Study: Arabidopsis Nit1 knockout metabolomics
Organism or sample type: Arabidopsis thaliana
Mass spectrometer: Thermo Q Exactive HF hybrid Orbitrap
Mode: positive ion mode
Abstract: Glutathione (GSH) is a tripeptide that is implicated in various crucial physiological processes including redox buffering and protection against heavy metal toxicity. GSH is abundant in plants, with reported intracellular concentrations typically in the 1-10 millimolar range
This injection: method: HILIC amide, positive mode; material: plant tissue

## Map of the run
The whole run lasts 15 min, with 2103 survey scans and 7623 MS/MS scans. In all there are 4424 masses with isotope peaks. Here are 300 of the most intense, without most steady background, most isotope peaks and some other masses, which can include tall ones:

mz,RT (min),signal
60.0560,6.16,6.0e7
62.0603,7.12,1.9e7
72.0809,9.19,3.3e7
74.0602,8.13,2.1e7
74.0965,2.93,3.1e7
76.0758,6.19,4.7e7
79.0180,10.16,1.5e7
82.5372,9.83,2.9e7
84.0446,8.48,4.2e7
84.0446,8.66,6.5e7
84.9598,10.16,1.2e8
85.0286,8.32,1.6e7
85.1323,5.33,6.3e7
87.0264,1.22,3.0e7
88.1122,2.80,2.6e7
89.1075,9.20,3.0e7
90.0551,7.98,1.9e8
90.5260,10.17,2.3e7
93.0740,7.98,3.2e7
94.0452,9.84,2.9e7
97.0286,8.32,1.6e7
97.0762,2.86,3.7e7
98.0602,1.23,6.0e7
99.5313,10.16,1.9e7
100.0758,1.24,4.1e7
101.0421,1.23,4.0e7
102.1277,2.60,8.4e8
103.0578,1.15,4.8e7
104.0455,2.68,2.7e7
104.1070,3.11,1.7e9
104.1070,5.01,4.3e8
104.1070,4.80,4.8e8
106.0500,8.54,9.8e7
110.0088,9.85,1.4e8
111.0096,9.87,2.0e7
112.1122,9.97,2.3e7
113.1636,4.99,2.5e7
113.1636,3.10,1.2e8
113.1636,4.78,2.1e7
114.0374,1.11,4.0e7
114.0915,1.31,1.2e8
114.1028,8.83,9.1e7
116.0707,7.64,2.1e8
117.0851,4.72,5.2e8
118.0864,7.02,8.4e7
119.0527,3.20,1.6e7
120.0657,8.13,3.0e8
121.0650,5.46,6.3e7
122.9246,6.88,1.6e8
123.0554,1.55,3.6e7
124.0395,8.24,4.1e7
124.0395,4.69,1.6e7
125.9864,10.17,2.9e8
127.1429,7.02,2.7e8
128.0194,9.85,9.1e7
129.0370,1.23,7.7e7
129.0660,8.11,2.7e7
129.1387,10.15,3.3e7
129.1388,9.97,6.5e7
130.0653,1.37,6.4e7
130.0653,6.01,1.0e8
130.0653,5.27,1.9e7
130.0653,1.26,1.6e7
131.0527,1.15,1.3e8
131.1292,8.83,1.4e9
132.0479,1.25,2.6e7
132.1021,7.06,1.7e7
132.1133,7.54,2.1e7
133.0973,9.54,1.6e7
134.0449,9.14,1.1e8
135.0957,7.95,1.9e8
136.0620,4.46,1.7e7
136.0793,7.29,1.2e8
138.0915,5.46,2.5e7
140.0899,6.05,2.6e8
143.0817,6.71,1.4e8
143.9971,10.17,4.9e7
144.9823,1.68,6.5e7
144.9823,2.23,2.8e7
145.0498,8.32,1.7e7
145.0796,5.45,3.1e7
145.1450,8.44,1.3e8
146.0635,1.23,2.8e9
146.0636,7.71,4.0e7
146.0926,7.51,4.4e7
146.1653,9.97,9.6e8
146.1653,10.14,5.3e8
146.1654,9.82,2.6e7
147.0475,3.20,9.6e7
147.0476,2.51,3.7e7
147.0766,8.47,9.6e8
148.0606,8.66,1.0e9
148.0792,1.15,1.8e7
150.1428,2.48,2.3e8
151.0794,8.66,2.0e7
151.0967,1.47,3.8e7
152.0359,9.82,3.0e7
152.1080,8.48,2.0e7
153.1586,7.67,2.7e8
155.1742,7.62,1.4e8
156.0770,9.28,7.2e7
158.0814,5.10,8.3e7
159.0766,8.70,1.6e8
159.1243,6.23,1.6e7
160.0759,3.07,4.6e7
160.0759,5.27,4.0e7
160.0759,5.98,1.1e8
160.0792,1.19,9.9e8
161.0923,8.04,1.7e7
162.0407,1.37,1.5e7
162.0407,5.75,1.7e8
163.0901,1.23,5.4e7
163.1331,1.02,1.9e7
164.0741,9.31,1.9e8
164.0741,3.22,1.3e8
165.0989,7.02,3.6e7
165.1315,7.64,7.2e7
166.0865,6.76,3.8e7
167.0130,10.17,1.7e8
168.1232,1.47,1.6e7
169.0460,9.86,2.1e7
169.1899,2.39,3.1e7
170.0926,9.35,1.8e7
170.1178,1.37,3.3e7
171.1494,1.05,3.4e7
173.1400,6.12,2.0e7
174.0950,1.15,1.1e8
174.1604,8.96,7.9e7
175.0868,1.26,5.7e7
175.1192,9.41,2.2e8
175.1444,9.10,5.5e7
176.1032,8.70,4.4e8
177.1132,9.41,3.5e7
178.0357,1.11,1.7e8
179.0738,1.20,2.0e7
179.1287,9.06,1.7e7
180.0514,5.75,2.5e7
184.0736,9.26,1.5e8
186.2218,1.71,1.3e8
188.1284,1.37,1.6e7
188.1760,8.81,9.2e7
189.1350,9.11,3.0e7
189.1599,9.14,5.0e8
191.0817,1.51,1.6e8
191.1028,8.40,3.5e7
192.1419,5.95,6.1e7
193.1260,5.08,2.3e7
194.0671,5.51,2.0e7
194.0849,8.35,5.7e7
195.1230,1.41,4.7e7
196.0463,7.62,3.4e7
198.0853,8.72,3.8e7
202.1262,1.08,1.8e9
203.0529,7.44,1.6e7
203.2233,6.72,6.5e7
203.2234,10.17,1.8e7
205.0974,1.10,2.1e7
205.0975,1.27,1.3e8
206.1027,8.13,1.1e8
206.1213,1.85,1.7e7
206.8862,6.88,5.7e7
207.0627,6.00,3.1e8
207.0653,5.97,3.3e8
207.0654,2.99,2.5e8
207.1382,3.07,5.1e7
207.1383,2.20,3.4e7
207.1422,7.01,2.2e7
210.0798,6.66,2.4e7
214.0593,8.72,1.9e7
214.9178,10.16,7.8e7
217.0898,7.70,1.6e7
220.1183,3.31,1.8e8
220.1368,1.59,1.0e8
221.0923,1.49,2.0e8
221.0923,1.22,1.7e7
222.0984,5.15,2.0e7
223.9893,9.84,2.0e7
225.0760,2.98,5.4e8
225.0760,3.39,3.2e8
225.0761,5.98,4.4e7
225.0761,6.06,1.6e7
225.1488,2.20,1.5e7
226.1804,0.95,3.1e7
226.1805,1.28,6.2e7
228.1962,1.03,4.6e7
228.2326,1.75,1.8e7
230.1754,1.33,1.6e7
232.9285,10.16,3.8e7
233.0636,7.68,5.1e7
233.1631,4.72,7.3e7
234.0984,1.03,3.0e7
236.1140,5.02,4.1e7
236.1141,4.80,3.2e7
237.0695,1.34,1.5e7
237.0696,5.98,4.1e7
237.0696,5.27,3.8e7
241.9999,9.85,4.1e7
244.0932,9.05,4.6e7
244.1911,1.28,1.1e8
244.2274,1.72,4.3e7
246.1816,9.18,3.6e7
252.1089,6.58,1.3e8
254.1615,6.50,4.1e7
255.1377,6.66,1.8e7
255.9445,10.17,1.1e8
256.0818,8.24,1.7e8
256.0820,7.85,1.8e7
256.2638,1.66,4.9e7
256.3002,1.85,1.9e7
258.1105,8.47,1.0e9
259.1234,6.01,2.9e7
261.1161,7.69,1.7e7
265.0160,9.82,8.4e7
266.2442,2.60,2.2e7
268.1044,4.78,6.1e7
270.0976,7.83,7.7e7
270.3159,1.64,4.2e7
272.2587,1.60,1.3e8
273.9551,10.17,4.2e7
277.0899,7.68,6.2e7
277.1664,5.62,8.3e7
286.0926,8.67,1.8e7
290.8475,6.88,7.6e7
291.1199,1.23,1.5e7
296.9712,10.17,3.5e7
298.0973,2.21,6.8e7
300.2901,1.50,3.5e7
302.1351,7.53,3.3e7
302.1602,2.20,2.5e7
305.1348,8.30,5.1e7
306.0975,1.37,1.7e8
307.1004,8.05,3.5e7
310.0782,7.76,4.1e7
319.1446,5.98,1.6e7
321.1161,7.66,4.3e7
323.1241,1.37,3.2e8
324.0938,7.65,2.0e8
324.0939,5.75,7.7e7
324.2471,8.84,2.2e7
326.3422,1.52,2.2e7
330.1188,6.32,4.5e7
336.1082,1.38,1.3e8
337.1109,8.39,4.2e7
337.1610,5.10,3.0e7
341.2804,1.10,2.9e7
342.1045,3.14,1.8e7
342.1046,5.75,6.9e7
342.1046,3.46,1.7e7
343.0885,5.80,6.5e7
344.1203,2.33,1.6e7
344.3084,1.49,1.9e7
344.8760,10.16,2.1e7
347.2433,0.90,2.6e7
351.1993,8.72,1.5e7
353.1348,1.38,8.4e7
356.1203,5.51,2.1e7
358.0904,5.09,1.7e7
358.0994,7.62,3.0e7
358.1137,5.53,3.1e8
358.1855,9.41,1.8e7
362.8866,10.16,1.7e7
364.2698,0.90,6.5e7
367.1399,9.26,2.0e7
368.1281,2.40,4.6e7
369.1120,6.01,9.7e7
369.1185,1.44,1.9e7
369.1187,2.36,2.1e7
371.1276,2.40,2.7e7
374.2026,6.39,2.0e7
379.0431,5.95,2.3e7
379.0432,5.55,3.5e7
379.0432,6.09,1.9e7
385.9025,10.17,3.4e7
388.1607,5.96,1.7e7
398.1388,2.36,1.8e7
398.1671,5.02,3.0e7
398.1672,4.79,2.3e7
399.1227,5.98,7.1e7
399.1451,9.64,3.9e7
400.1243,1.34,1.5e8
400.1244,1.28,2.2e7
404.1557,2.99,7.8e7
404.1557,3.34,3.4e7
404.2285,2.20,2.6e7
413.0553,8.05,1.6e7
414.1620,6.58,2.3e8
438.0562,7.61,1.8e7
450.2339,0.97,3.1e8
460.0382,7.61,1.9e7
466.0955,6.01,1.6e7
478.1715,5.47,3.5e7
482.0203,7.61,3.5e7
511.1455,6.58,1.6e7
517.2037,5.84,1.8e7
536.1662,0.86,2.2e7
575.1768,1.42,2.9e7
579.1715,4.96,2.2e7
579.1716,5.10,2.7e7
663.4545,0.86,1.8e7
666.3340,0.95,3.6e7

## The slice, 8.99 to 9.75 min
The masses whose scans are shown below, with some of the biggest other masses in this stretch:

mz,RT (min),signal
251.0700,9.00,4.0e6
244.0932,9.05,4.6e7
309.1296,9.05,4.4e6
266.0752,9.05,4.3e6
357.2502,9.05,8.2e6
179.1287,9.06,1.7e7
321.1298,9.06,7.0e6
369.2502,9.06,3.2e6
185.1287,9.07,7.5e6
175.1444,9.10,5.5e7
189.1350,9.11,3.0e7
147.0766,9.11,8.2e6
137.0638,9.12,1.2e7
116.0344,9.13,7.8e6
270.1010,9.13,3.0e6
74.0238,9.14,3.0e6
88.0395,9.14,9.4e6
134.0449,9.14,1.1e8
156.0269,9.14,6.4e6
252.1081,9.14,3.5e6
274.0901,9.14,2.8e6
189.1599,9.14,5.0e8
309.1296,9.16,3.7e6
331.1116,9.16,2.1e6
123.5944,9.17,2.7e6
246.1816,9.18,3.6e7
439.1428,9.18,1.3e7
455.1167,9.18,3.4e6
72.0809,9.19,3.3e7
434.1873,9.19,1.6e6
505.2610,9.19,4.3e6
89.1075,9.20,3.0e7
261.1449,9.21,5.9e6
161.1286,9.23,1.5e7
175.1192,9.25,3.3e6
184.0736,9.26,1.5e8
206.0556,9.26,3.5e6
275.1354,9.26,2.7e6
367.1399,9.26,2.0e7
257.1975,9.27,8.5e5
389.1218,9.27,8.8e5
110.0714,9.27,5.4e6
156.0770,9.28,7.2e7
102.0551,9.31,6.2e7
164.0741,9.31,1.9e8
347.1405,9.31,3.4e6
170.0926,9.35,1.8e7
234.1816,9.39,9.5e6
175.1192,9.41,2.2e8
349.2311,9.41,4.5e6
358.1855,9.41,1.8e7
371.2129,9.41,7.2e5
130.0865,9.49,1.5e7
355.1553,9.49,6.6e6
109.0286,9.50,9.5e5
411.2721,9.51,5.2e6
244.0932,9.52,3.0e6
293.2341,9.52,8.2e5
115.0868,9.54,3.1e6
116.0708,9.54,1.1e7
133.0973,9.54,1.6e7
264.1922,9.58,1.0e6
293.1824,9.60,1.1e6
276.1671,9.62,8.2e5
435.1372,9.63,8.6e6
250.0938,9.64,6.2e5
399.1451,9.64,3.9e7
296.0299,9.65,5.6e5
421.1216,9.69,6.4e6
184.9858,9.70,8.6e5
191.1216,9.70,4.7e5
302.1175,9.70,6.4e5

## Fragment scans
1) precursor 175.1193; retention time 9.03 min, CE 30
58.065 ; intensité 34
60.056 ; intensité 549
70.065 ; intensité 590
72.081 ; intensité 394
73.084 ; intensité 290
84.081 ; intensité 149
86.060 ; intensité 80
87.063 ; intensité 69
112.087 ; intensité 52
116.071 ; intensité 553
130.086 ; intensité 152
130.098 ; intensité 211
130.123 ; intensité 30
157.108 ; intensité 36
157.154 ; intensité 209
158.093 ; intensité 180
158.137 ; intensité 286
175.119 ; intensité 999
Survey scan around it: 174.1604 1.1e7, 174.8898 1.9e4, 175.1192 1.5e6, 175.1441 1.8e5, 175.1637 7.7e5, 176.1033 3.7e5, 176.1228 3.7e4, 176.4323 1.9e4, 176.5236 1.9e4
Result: Ion formula C6H15N4O2+; adduct and structure open.
Annotated peaks: 58.065: C3H8N+ (C3H7N3O2 lost); 70.065: C4H8N+ (C2H7N3O2 lost); 72.081: C4H10N+ (C2H5N3O2 lost); 84.081: C5H10N+ (CH5N3O2 lost); 86.060: C4H8NO+ (C2H7N3O lost); 112.087: C5H10N3+ (CH5NO2 lost); 116.071: C5H10NO2+ (CH5N3 lost); 130.098: C5H12N3O+ (CH3NO lost); 157.108: C6H13N4O+ (H2O lost); 158.093: C6H12N3O2+ (NH3 lost); 175.119: precursor

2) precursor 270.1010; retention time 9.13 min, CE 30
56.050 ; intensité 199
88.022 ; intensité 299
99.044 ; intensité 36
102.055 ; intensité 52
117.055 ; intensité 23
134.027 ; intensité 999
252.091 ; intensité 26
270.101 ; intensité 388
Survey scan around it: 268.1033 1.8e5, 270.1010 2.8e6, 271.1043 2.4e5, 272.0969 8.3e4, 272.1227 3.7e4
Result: C9H20NO6S+; most likely C9H19NO6S as [M+H]+. No structure assigned. Class: Carboxylic acids and derivatives.
Candidates for C9H19NO6S [M+H]+, with the chance of each: NC(CCSCC(O)C(O)C(O)CO)C(=O)O (in silico) (18%); not listed (82%)
Annotated peaks: 56.050: C3H6N+; 88.022: C3H6NS+ (C6H14O6 lost); 102.055: C4H8NO2+ (C5H12O4S lost); 134.027: C4H8NO2S+ (C5H12O4 lost); 270.101: precursor

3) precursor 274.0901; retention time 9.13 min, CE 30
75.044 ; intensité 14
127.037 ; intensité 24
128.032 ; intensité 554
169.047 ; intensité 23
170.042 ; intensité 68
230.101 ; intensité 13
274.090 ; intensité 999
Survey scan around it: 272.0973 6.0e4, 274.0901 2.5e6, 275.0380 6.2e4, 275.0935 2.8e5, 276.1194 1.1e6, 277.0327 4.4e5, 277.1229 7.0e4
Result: C9H17NNaO7+; most likely C9H17NO7 as [M+Na]+. No structure assigned.
Candidates for C9H17NO7 [M+Na]+, with the chance of each: CC1OC(OCC(N)C(=O)O)C(O)C(O)C1O (28%); CC1OC(NC(CO)C(=O)O)C(O)C(O)C1O (11%); not listed (61%)
Annotated peaks: 127.037: C4H8NaO3+ (C5H9NO4 lost); 128.032: C3H7NNaO3+ (C6H10O4 lost); 169.047: C6H10NaO4+ (C3H7NO3 lost); 170.042: C5H9NNaO4+ (C4H8O3 lost); 274.090: precursor

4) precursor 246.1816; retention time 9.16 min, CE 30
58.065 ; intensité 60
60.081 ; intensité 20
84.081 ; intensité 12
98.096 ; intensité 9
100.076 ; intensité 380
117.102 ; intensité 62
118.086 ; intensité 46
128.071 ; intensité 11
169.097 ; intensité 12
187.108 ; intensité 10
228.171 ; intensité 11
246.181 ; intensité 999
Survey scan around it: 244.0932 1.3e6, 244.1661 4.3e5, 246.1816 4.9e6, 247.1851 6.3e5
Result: C11H24N3O3+; most likely C11H24N3O3 as [M]+. No structure assigned. Class: Carboxylic acids and derivatives.
Candidates for C11H24N3O3 [M]+, with the chance of each: C[N+](C)(C)CC(=O)NCCCCC(N)C(=O)O (22%); C[N+](C)(C)CC(=O)NC(CCCCN)C(=O)O (in silico) (12%); not listed (66%)
Annotated peaks: 58.065: C3H8N+ (C8H16N2O3 lost); 60.081: C3H10N+ (C8H14N2O3 lost); 100.076: C5H10NO+ (C6H14N2O2 lost); 117.102: C5H13N2O+ (C6H11NO2 lost); 118.086: C5H12NO2+ (C6H12N2O lost); 246.181: precursor

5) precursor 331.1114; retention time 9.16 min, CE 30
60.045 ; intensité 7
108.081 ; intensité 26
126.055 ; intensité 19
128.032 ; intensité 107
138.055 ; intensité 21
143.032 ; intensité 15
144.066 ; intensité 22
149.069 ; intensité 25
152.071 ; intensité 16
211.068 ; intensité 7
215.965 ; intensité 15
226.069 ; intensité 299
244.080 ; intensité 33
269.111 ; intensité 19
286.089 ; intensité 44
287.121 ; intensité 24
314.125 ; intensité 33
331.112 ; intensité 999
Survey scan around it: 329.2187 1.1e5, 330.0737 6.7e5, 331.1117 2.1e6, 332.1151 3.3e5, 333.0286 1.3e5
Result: C11H20N2NaO8+; most likely C11H20N2O8 as [M+Na]+. No structure assigned. Class: Organooxygen compounds.
Candidates for C11H20N2O8 [M+Na]+, with the chance of each: Tn Antigen, CC(=O)NC1C(OCC(N)C(=O)O)OC(CO)C(O)C1O (48%); CC(=O)NC1C(NC(CO)C(=O)O)OC(CO)C(O)C1O (4%); not listed (48%)
Annotated peaks: 108.081: C7H10N+; 126.055: C6H8NO2+; 128.032: C3H7NNaO3+; 138.055: C7H8NO2+; 143.032: C4H8NaO4+ (C7H12N2O4 lost); 144.066: C6H10NO3+ (C5H10NNaO5 lost); 149.069: C6H10N2NaO+ (C5H10O7 lost); 152.071: C8H10NO2+; 226.069: C8H13NNaO5+ (C3H7NO3 lost); 244.080: C8H15NNaO6+ (C3H5NO2 lost); 269.111: C10H18N2NaO5+ (CH2O3 lost); 286.089: C10H17NNaO7+ (CH3NO lost); 331.112: precursor

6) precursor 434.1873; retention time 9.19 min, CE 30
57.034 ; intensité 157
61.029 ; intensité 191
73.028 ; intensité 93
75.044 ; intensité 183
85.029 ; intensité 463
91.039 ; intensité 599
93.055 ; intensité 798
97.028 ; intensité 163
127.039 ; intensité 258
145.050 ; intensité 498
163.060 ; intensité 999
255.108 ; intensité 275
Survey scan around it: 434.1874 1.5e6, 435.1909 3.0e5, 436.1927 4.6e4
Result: C15H32NO13+; most likely C15H28O13 as [M+NH4]+. No structure assigned. Class: Glycerolipids.
Candidates for C15H28O13 [M+NH4]+, with the chance of each: OCC(O)COC1OC(COC2OC(CO)C(O)C(O)C2O)C(O)C(O)C1O (9%); OCC1OC(OCC(O)COC2OC(CO)C(O)C(O)C2O)C(O)C(O)C1O (5%); 2-(D-glucopyranosyloxy)-3-hydroxypropyl D-galactopyranoside, OCC(COC1OC(CO)C(O)C(O)C1O)OC1OC(CO)C(O)C(O)C1O (4%); not listed (82%)
Annotated peaks: 57.034: C3H5O+; 61.029: C2H5O2+; 73.028: C3H5O2+; 75.044: C3H7O2+; 85.029: C4H5O2+; 91.039: C3H7O3+; 93.055: C3H9O3+; 97.028: C5H5O2+; 127.039: C6H7O3+; 145.050: C6H9O4+; 163.060: C6H11O5+; 255.108: C9H19O8+ (C6H13NO5 lost)

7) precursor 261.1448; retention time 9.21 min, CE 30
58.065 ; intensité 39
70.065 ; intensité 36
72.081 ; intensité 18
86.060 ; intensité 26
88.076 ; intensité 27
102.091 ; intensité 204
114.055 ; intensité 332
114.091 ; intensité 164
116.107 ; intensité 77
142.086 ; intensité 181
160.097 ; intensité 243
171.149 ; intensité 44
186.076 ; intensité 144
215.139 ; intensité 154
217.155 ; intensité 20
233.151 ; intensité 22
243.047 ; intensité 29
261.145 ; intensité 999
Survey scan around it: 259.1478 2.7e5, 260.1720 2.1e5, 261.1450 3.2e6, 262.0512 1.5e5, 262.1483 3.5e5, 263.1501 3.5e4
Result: C11H21N2O5+; most likely C11H20N2O5 as [M+H]+. No structure assigned. Class: Carboxylic acids and derivatives.
Candidates for C11H20N2O5 [M+H]+, with the chance of each: O=C(O)C(CCN1CCC1C(=O)O)NCCCO (in silico) (16%); not listed (84%)
Annotated peaks: 58.065: C3H8N+; 70.065: C4H8N+ (C7H13NO5 lost); 72.081: C4H10N+ (C7H11NO5 lost); 86.060: C4H8NO+ (C7H13NO4 lost); 88.076: C4H10NO+ (C7H11NO4 lost); 102.091: C5H12NO+ (C6H9NO4 lost); 114.055: C5H8NO2+ (C6H13NO3 lost); 114.091: C6H12NO+ (C5H9NO4 lost); 116.107: C6H14NO+ (C5H7NO4 lost); 142.086: C7H12NO2+ (C4H9NO3 lost); 160.097: C7H14NO3+ (C4H7NO2 lost); 171.149: C9H19N2O+ (C2H2O4 lost); 186.076: C8H12NO4+ (C3H9NO lost); 215.139: C10H19N2O3+ (CH2O2 lost); 217.155: C10H21N2O3+ (CO2 lost); 233.151: C10H21N2O4+ (CO lost); 261.145: precursor

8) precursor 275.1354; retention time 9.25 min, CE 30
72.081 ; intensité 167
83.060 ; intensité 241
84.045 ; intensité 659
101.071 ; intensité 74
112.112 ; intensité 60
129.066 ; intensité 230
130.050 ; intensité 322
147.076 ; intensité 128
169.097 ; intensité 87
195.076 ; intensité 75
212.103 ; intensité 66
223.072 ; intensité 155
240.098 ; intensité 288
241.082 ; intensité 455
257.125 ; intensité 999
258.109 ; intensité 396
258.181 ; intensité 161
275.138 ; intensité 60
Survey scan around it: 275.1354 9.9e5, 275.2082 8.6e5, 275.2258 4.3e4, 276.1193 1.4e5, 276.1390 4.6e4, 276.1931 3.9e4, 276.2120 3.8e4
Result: C10H19N4O5+; most likely C10H18N4O5 as [M+H]+. No structure assigned. Class: Carboxylic acids and derivatives.
Candidates for C10H18N4O5 [M+H]+, with the chance of each: H-Gln-Gln-OH, NC(=O)CCC(N)C(=O)NC(CCC(N)=O)C(=O)O (42%); not listed (58%)
Annotated peaks: 72.081: C4H10N+; 83.060: C4H7N2+ (C6H12N2O5 lost); 84.045: C4H6NO+ (C6H13N3O4 lost); 101.071: C4H9N2O+ (C6H10N2O4 lost); 112.112: C7H14N+ (C3H5N3O5 lost); 129.066: C5H9N2O2+ (C5H10N2O3 lost); 130.050: C5H8NO3+ (C5H11N3O2 lost); 147.076: C5H11N2O3+ (C5H8N2O2 lost); 169.097: C8H13N2O2+ (C2H6N2O3 lost); 195.076: C9H11N2O3+; 212.103: C9H14N3O3+ (CH5NO2 lost); 240.098: C10H14N3O4+ (H2O + NH3 lost); 257.125: C10H17N4O4+ (H2O lost); 258.109: C10H16N3O5+ (NH3 lost); 275.138: precursor

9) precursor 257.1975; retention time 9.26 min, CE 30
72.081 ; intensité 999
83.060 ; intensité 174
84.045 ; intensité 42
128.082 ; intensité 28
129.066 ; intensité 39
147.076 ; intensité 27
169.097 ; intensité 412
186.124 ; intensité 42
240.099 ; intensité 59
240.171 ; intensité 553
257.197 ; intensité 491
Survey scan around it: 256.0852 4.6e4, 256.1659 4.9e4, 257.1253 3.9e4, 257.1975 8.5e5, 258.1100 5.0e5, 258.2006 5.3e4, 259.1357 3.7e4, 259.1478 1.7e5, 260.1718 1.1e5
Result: C12H25N4O2+; most likely C12H24N4O2 as [M+H]+. No structure assigned. Class: Carboxylic acids and derivatives.
Candidates for C12H24N4O2 [M+H]+, with the chance of each: NCCCCNCCCNC(=O)C1CCC(=O)N1 (in silico) (16%); not listed (84%)
Annotated peaks: 72.081: C4H10N+ (C8H15N3O2 lost); 83.060: C4H7N2+ (C8H18N2O2 lost); 84.045: C4H6NO+ (C8H19N3O lost); 169.097: C8H13N2O2+ (C4H12N2 lost); 186.124: C8H16N3O2+ (C4H9N lost); 240.171: C12H22N3O2+ (NH3 lost); 257.197: precursor

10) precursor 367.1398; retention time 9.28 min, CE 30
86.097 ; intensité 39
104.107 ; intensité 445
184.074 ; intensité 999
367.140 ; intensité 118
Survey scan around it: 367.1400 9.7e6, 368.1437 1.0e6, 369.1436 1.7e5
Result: Ion formula C10H29N2O8P2+; adduct and structure open. This ion alone may not settle the call.
Annotated peaks: 104.107: C5H14NO+; 184.074: C5H15NO4P+ (C5H14NO4P lost); 367.140: precursor

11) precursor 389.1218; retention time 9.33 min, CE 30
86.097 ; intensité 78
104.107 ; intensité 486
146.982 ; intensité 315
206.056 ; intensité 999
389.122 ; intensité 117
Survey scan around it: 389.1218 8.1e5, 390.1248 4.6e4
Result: [2M+Na]+ of C5H14NO4P, probably Phosphocholine, C[N+](C)(C)CCOP(=O)([O-])O. Class: Organic phosphoric acids and derivatives. This ion alone may not settle the call.
Annotated peaks: 86.097: C5H12N+; 104.107: C5H14NO+ choline; 206.056: C5H14NNaO4P+ (C5H14NO4P lost); 389.122: precursor

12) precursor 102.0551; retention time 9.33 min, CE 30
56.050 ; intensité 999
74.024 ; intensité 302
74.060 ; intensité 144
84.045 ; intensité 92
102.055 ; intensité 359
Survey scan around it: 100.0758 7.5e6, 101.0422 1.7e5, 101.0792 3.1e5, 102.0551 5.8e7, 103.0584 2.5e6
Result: Ion formula C4H8NO2+; adduct and structure open. Class: Carboxylic acids and derivatives.
Annotated peaks: 56.050: C3H6N+ (CH2O2 lost); 74.024: C2H4NO2+ (C2H4 lost); 74.060: C3H8NO+ (CO lost); 84.045: C4H6NO+ (H2O lost); 102.055: precursor

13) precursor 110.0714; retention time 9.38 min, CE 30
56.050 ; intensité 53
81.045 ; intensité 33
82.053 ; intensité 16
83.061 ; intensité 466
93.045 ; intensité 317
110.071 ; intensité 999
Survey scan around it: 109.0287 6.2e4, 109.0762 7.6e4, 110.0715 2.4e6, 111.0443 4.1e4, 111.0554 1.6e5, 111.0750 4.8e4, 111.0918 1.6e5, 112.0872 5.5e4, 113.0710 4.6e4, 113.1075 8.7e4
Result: Ion formula C5H8N3+; adduct and structure open. May be an in-source fragment.
Annotated peaks: 56.050: C3H6N+ (C2H2N2 lost); 81.045: C4H5N2+ (CH3N lost); 83.061: C4H7N2+ (HCN lost); 93.045: C5H5N2+ (NH3 lost); 110.071: precursor

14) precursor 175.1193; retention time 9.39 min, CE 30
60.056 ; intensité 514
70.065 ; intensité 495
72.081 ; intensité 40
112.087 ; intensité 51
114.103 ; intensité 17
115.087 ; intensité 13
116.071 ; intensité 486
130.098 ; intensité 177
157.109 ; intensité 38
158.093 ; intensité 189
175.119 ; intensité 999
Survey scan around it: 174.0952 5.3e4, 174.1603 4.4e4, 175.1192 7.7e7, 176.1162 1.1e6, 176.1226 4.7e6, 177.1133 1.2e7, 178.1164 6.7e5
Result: C6H14N4O2, seen as [M+H]+. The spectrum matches Arginine, C(N)(CCCN=C(N)N)C(=O)O (MSI level 2). Belongs to Organic acids and derivatives > Carboxylic acids and derivatives.
Annotated peaks: 70.065: C4H8N+ (C2H7N3O2 lost); 72.081: C4H10N+ (C2H5N3O2 lost); 112.087: C5H10N3+ (CH5NO2 lost); 114.103: C5H12N3+ (CH3NO2 lost); 115.087: C5H11N2O+ (CH4N2O lost); 116.071: C5H10NO2+ (*CCCC(N)C(=O)O); 130.098: C5H12N3O+ (CH3NO lost); 157.109: C6H13N4O+ (H2O lost); 158.093: C6H12N3O2+ (NH3 lost); 175.119: precursor

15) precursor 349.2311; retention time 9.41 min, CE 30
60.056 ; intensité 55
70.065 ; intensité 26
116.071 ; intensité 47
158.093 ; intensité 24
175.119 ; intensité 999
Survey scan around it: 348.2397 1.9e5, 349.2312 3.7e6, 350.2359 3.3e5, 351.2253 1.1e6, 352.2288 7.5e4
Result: Comes out with scan 14, and together they fit one molecule, C6H14N4O2, as [M+H]+ there and [2M+H]+ here. That would make the ion C12H29N8O4+.
Annotated peaks: 116.071: C5H10NO2+; 175.119: C6H15N4O2+ (C6H14N4O2 lost)

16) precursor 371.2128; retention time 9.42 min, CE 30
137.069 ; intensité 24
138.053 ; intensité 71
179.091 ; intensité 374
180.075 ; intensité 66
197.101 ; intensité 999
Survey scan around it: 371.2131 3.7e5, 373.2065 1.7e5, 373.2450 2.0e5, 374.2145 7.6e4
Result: Comes out with scan 14, and the two masses fit one molecule, C6H14N4O2, as [M+H]+ there and [2M+Na]+ here. So this ion is probably C12H28N8NaO4+.
Annotated peaks: 179.091: C6H12N4NaO+ (C6H16N4O3 lost); 180.075: C6H11N3NaO2+ (C6H17N5O2 lost); 197.101: C6H14N4NaO2+ (C6H14N4O2 lost)

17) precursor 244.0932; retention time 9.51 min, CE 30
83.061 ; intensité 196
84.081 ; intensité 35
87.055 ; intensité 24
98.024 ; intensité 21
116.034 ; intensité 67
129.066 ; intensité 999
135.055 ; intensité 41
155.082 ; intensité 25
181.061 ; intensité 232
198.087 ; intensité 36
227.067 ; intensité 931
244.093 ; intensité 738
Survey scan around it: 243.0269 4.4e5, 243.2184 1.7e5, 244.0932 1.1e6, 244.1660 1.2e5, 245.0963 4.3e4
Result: C9H14N3O5+; most likely C9H13N3O5 as [M+H]+. No structure assigned.
Candidates for C9H13N3O5 [M+H]+, with the chance of each: gamma-Glutamyl-beta-cyanoalanine, N#CCC(NC(=O)CCC(N)C(=O)O)C(=O)O (6%); N#CCCC(NC(=O)CC(N)C(=O)O)C(=O)O (in silico) (6%); not listed (88%)
Annotated peaks: 83.061: C4H7N2+ (C5H7NO5 lost); 116.034: C4H6NO3+ (C5H8N2O2 lost); 129.066: C5H9N2O2+ (C4H5NO3 lost); 135.055: C7H7N2O+ (C2H7NO4 lost); 181.061: C8H9N2O3+ (CH5NO2 lost); 227.067: C9H11N2O5+ (NH3 lost); 244.093: precursor

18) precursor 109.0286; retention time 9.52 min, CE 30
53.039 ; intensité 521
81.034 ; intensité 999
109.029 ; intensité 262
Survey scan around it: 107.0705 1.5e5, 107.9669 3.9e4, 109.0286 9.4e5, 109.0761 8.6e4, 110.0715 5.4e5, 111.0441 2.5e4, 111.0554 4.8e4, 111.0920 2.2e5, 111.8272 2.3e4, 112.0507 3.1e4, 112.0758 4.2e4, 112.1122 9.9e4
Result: Ion formula C6H5O2+; adduct and structure open.
Annotated peaks: 53.039: C4H5+ (C2O2 lost); 81.034: C5H5O+ (CO lost); 109.029: precursor

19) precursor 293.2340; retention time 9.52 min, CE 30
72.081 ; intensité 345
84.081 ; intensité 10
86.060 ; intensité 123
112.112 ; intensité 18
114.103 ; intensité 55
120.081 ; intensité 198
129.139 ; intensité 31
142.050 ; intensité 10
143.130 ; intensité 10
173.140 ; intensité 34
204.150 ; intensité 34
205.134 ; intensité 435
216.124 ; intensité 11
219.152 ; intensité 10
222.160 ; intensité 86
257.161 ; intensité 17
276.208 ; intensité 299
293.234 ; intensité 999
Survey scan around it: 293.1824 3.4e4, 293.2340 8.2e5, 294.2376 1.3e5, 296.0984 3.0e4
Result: C16H29N4O+; most likely C16H28N4O as [M+H]+. No structure assigned.
Candidates for C16H28N4O [M+H]+, with the chance of each: NCCCCNCCCNC(=O)C(N)Cc1ccccc1 (in silico) (11%); NCCCCNCCCNC(=O)CNCc1ccccc1 (in silico) (5%); not listed (84%)
Annotated peaks: 72.081: C4H10N+; 86.060: C4H8NO+; 112.112: C7H14N+ (C9H15N3O lost); 114.103: C5H12N3+ (C11H17NO lost); 120.081: C8H10N+ (C8H19N3O lost); 129.139: C7H17N2+ (C9H12N2O lost); 173.140: C7H17N4O+ (C9H12 lost); 204.150: C12H18N3+ (C4H11NO lost); 205.134: C12H17N2O+ (C4H12N2 lost); 222.160: C12H20N3O+ (C4H9N lost); 276.208: C16H26N3O+ (NH3 lost); 293.234: precursor

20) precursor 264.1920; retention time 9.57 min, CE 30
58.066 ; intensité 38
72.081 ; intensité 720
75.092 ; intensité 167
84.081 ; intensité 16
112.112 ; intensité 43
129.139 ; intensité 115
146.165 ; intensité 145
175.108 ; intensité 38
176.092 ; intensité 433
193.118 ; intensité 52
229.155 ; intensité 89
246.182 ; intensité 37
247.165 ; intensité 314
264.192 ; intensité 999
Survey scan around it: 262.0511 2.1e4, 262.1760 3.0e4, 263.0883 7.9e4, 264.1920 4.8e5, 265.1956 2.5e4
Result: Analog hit: 3-hydroxypropionyl spermidine | NCCCNCCCCNC(=O)CCO | [M+H]+ | delta +46.0055 | +CH2O2. Formula C11H25N3O4, [M+H]+. Treat the relationship as a lead only.
Annotated peaks: 58.066: C3H8N+; 72.081: C4H10N+ (C7H16N2O4 lost); 75.092: C3H11N2+ (C8H15NO4 lost); 84.081: C5H10N+ (C6H16N2O4 lost); 112.112: C7H14N+ (C4H12N2O4 lost); 129.139: C7H17N2+ (C4H9NO4 lost); 176.092: C7H14NO4+ (C4H12N2 lost); 193.118: C7H17N2O4+ (C4H9N lost); 229.155: C11H21N2O3+ (H2O + NH3 lost); 246.182: C11H24N3O3+ (H2O lost); 247.165: C11H23N2O4+ (NH3 lost); 264.192: precursor

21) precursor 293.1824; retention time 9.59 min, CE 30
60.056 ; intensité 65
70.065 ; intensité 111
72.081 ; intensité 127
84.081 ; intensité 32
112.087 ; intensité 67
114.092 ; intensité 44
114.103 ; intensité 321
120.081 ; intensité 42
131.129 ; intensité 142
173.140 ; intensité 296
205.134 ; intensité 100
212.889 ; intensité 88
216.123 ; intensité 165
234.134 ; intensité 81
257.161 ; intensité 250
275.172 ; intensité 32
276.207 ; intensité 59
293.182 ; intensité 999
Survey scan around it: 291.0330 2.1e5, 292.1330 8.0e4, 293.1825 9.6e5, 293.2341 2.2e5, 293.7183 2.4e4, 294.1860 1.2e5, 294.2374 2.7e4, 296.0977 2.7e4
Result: C11H25N4O5+; most likely C11H24N4O5 as [M+H]+. No structure assigned. Class: Organooxygen compounds.
Candidates for C11H24N4O5 [M+H]+, with the chance of each: NC(N)=NCCCCNCC(=O)C(O)C(O)C(O)CO (in silico) (10%); NC(N)=NCCCCNC(C=O)C(O)C(O)C(O)CO (in silico) (5%); NC(N)=NCCCCNCC1(O)OCC(O)C(O)C1O (in silico) (3%); not listed (82%)
Annotated peaks: 70.065: C4H8N+; 72.081: C4H10N+; 84.081: C5H10N+; 112.087: C5H10N3+ (C6H15NO5 lost); 114.092: C6H12NO+ (C5H13N3O4 lost); 114.103: C5H12N3+ (C6H13NO5 lost); 120.081: C8H10N+; 131.129: C5H15N4+ (C6H10O5 lost); 173.140: C7H17N4O+ (C4H8O4 lost); 216.123: C10H18NO4+ (CH7N3O lost); 234.134: C10H20NO5+ (CH5N3 lost); 257.161: C11H21N4O3+ (2 H2O lost); 275.172: C11H23N4O4+ (H2O lost); 293.182: precursor

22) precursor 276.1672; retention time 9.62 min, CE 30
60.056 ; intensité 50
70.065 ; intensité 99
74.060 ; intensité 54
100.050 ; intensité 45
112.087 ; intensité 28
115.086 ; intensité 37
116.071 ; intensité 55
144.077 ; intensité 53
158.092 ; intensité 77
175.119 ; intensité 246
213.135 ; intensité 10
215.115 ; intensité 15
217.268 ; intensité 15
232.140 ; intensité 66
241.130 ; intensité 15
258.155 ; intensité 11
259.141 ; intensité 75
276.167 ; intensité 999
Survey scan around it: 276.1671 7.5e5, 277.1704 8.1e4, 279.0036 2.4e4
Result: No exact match. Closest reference: Valylarginine, CC(C)C(N)C(=O)NC(CCCN=C(N)N)C(=O)O ([M+H]+ 274.1874), shifted by +1.9793 (+O -CH2). Likely C10H21N5O4, observed as [M+H]+. The scaffold is a hypothesis.
Annotated peaks: 70.065: C4H8N+; 74.060: C3H8NO+; 112.087: C5H10N3+ (C5H12N2O4 lost); 115.086: C5H11N2O+ (C5H11N3O3 lost); 116.071: C5H10NO2+ (C5H12N4O2 lost); 144.077: C5H10N3O2+ (C5H12N2O2 lost); 158.092: C6H12N3O2+ (C4H10N2O2 lost); 175.119: C6H15N4O2+ (C4H7NO2 lost); 213.135: C9H17N4O2+ (CH5NO2 lost); 241.130: C10H17N4O3+ (H2O + NH3 lost); 259.141: C10H19N4O4+ (NH3 lost); 276.167: precursor

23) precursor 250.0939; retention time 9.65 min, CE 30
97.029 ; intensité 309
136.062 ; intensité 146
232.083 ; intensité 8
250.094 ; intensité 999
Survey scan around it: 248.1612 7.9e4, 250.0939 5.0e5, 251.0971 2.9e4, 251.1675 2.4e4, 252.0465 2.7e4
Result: Ion formula C10H12N5O3+; adduct and structure open. May be an in-source fragment.
Annotated peaks: 97.029: C5H5O2+ (C5H7N5O lost); 136.062: C5H6N5+ (C5H6O3 lost); 250.094: precursor

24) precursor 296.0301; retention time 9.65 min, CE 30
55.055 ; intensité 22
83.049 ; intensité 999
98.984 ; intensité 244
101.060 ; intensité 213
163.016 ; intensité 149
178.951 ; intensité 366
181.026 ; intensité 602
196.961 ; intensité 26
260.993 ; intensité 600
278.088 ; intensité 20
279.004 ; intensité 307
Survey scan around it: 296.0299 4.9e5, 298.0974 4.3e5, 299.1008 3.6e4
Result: C5H16NO9P2+; most likely C5H12O9P2 as [M+NH4]+. No structure assigned.
Candidates for C5H12O9P2 [M+NH4]+, with the chance of each: 3-Methyl-1,2,3,4-tetrahydroxybutane-1,3-cyclic bisphosphate, CC1(CO)OP(=O)(O)OP(=O)(O)OCC1O (42%); O=P(O)(O)OP(=O)(O)OCC1OCCC1O (23%); not listed (35%)
Annotated peaks: 83.049: C5H7O+; 98.984: H4O4P+ (C5H12NO5P lost); 101.060: C5H9O2+; 178.951: H5O7P2+ (C5H11NO2 lost); 260.993: C5H11O8P2+ (H2O + NH3 lost)

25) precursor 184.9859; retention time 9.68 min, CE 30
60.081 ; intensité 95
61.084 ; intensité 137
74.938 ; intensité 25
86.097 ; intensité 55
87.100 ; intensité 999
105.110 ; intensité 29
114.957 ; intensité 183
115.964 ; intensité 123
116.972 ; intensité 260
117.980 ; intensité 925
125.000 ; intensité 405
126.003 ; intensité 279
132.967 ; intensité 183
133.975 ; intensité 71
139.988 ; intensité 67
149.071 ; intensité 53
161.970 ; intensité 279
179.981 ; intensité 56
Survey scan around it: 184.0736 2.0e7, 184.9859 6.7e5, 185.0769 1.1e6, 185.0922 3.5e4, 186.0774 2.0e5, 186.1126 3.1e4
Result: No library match. No confident formula. The spectrum may be mixed.

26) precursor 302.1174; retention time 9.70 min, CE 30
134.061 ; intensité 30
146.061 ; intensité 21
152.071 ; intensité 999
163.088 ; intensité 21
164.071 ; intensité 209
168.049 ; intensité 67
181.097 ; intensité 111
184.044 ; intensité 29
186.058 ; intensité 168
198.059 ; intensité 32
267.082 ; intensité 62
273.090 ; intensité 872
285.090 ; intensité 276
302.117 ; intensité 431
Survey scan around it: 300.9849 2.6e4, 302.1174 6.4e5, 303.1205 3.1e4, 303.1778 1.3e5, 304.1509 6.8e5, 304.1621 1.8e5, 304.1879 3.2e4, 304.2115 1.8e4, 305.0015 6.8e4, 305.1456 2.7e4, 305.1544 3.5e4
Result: C12H20N3O4S+; most likely C12H19N3O4S as [M+H]+. No structure assigned. Class: Pyridines and derivatives.
Annotated peaks: 152.071: C8H10NO2+ (C4H10N2O2S lost); 164.071: C9H10NO2+ (C3H10N2O2S lost); 168.049: C8H10NOS+ (C4H10N2O3 lost); 181.097: C9H13N2O2+ (C3H7NO2S lost); 186.058: C8H12NO2S+ (C4H8N2O2 lost); 273.090: C11H17N2O4S+ (CH3N lost); 285.090: C12H17N2O4S+ (NH3 lost); 302.117: precursor

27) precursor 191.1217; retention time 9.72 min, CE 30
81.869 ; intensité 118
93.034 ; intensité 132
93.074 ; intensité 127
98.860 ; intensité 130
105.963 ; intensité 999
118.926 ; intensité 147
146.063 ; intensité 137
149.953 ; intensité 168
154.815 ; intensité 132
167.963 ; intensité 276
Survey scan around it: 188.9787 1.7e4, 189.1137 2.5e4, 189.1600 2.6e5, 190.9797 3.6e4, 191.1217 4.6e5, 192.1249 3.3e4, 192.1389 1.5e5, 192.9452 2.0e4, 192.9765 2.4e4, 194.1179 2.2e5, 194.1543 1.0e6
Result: Reads as inorganic or metal-containing ion.

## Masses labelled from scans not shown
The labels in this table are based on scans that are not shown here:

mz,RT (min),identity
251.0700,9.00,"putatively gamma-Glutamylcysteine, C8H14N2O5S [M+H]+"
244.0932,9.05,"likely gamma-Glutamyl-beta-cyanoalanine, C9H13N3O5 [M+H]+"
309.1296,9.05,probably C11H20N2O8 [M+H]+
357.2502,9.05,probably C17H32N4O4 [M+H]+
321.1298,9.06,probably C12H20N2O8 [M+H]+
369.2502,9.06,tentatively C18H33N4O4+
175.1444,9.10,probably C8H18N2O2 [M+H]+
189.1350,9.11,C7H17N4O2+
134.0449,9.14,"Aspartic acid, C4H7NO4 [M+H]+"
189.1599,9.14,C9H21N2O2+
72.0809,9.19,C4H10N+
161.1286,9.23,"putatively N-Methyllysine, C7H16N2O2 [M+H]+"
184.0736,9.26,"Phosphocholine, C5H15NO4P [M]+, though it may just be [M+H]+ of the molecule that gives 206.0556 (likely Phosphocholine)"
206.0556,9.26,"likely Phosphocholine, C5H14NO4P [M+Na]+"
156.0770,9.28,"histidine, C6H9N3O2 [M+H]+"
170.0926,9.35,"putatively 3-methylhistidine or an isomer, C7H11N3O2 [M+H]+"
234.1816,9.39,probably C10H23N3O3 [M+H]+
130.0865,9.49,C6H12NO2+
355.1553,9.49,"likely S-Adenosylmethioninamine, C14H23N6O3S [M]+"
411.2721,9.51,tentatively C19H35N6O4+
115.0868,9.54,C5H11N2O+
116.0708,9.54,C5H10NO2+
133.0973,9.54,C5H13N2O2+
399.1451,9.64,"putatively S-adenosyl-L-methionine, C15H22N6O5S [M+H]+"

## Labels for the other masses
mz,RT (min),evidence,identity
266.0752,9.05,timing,probably [M+Na]+ of the molecule that gives 244.0932 (likely gamma-Glutamyl-beta-cyanoalanine)
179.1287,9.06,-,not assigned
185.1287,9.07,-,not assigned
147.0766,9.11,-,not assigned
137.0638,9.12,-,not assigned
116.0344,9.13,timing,probably [M+H-H2O]+ of the molecule that gives 134.0449 (Aspartic acid)
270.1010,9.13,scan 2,probably C9H19NO6S [M+H]+
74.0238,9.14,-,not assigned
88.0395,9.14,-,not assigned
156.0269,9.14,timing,probably [M+Na]+ of the molecule that gives 134.0449 (Aspartic acid)
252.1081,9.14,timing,probably [M+H]+ of the molecule that gives 274.0901 (C9H17NO7)
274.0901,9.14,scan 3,probably C9H17NO7 [M+Na]+
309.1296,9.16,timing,probably [M+H]+ of the molecule that gives 331.1116 (C11H20N2O8)
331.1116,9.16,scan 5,probably C11H20N2O8 [M+Na]+
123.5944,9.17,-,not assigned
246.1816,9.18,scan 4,probably C11H24N3O3 [M]+
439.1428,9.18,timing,probably [M+Na]+ of the molecule that gives 434.1873 (C15H28O13)
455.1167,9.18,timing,probably [M+K]+ of the molecule that gives 434.1873 (C15H28O13)
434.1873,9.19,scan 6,probably C15H28O13 [M+NH4]+
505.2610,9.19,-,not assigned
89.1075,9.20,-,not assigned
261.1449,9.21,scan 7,probably C11H20N2O5 [M+H]+
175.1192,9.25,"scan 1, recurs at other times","C6H15N4O2+ (perhaps background, or a peak's tail)"
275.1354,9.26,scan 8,probably C10H18N4O5 [M+H]+
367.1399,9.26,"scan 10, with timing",probably [2M+H]+ of the molecule that gives 206.0556 (likely Phosphocholine)
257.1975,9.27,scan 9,probably C12H24N4O2 [M+H]+
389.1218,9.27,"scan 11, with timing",probably [2M+Na]+ of the molecule that gives 206.0556 (likely Phosphocholine)
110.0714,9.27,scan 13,C5H8N3+
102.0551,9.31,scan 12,C4H8NO2+
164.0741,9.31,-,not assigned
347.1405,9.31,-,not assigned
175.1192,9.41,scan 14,"putatively Arginine, C6H14N4O2 [M+H]+"
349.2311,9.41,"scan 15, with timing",probably [2M+H]+ of the molecule that gives 175.1192 (putatively Arginine)
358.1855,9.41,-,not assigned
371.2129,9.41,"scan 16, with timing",probably [2M+Na]+ of the molecule that gives 175.1192 (putatively Arginine)
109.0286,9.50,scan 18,C6H5O2+
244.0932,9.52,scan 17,probably C9H13N3O5 [M+H]+
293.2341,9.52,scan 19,probably C16H28N4O [M+H]+
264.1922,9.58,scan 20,probably C11H25N3O4 [M+H]+
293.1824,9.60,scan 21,probably C11H24N4O5 [M+H]+
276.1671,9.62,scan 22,probably C10H21N5O4 [M+H]+
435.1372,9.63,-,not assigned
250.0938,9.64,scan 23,C10H12N5O3+
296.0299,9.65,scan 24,probably C5H12O9P2 [M+NH4]+
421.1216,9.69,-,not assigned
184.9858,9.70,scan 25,not assigned
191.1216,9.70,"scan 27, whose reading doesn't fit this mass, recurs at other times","not assigned (perhaps background, or a peak's tail)"
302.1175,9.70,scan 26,probably C12H19N3O4S [M+H]+

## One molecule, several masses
- At 9.05 min, 2 masses probably come from one molecule, likely gamma-Glutamyl-beta-cyanoalanine (C9H13N3O5): 244.0932 [M+H]+ and 266.0752 [M+Na]+.
- At 9.14 min, 3 masses probably come from one molecule, Aspartic acid (C4H7NO4): 134.0449 [M+H]+, 156.0269 [M+Na]+ and 116.0344 [M+H-H2O]+.
- At 9.14 min, 2 masses probably come from one molecule, C9H17NO7: 274.0901 [M+Na]+ and 252.1081 [M+H]+.
- At 9.16 min, 2 masses probably come from one molecule, C11H20N2O8: 331.1116 [M+Na]+ and 309.1296 [M+H]+.
- At 9.19 min, 3 masses probably come from one molecule, C15H28O13: 434.1873 [M+NH4]+, 439.1428 [M+Na]+ and 455.1167 [M+K]+.
- At 9.26 min, 3 masses probably come from one molecule, likely Phosphocholine (C5H14NO4P): 206.0556 [M+Na]+, 367.1399 [2M+H]+ and 389.1218 [2M+Na]+.
- At 9.41 min, 3 masses probably come from one molecule, putatively Arginine (C6H14N4O2): 175.1192 [M+H]+, 349.2311 [2M+H]+ and 371.2129 [2M+Na]+.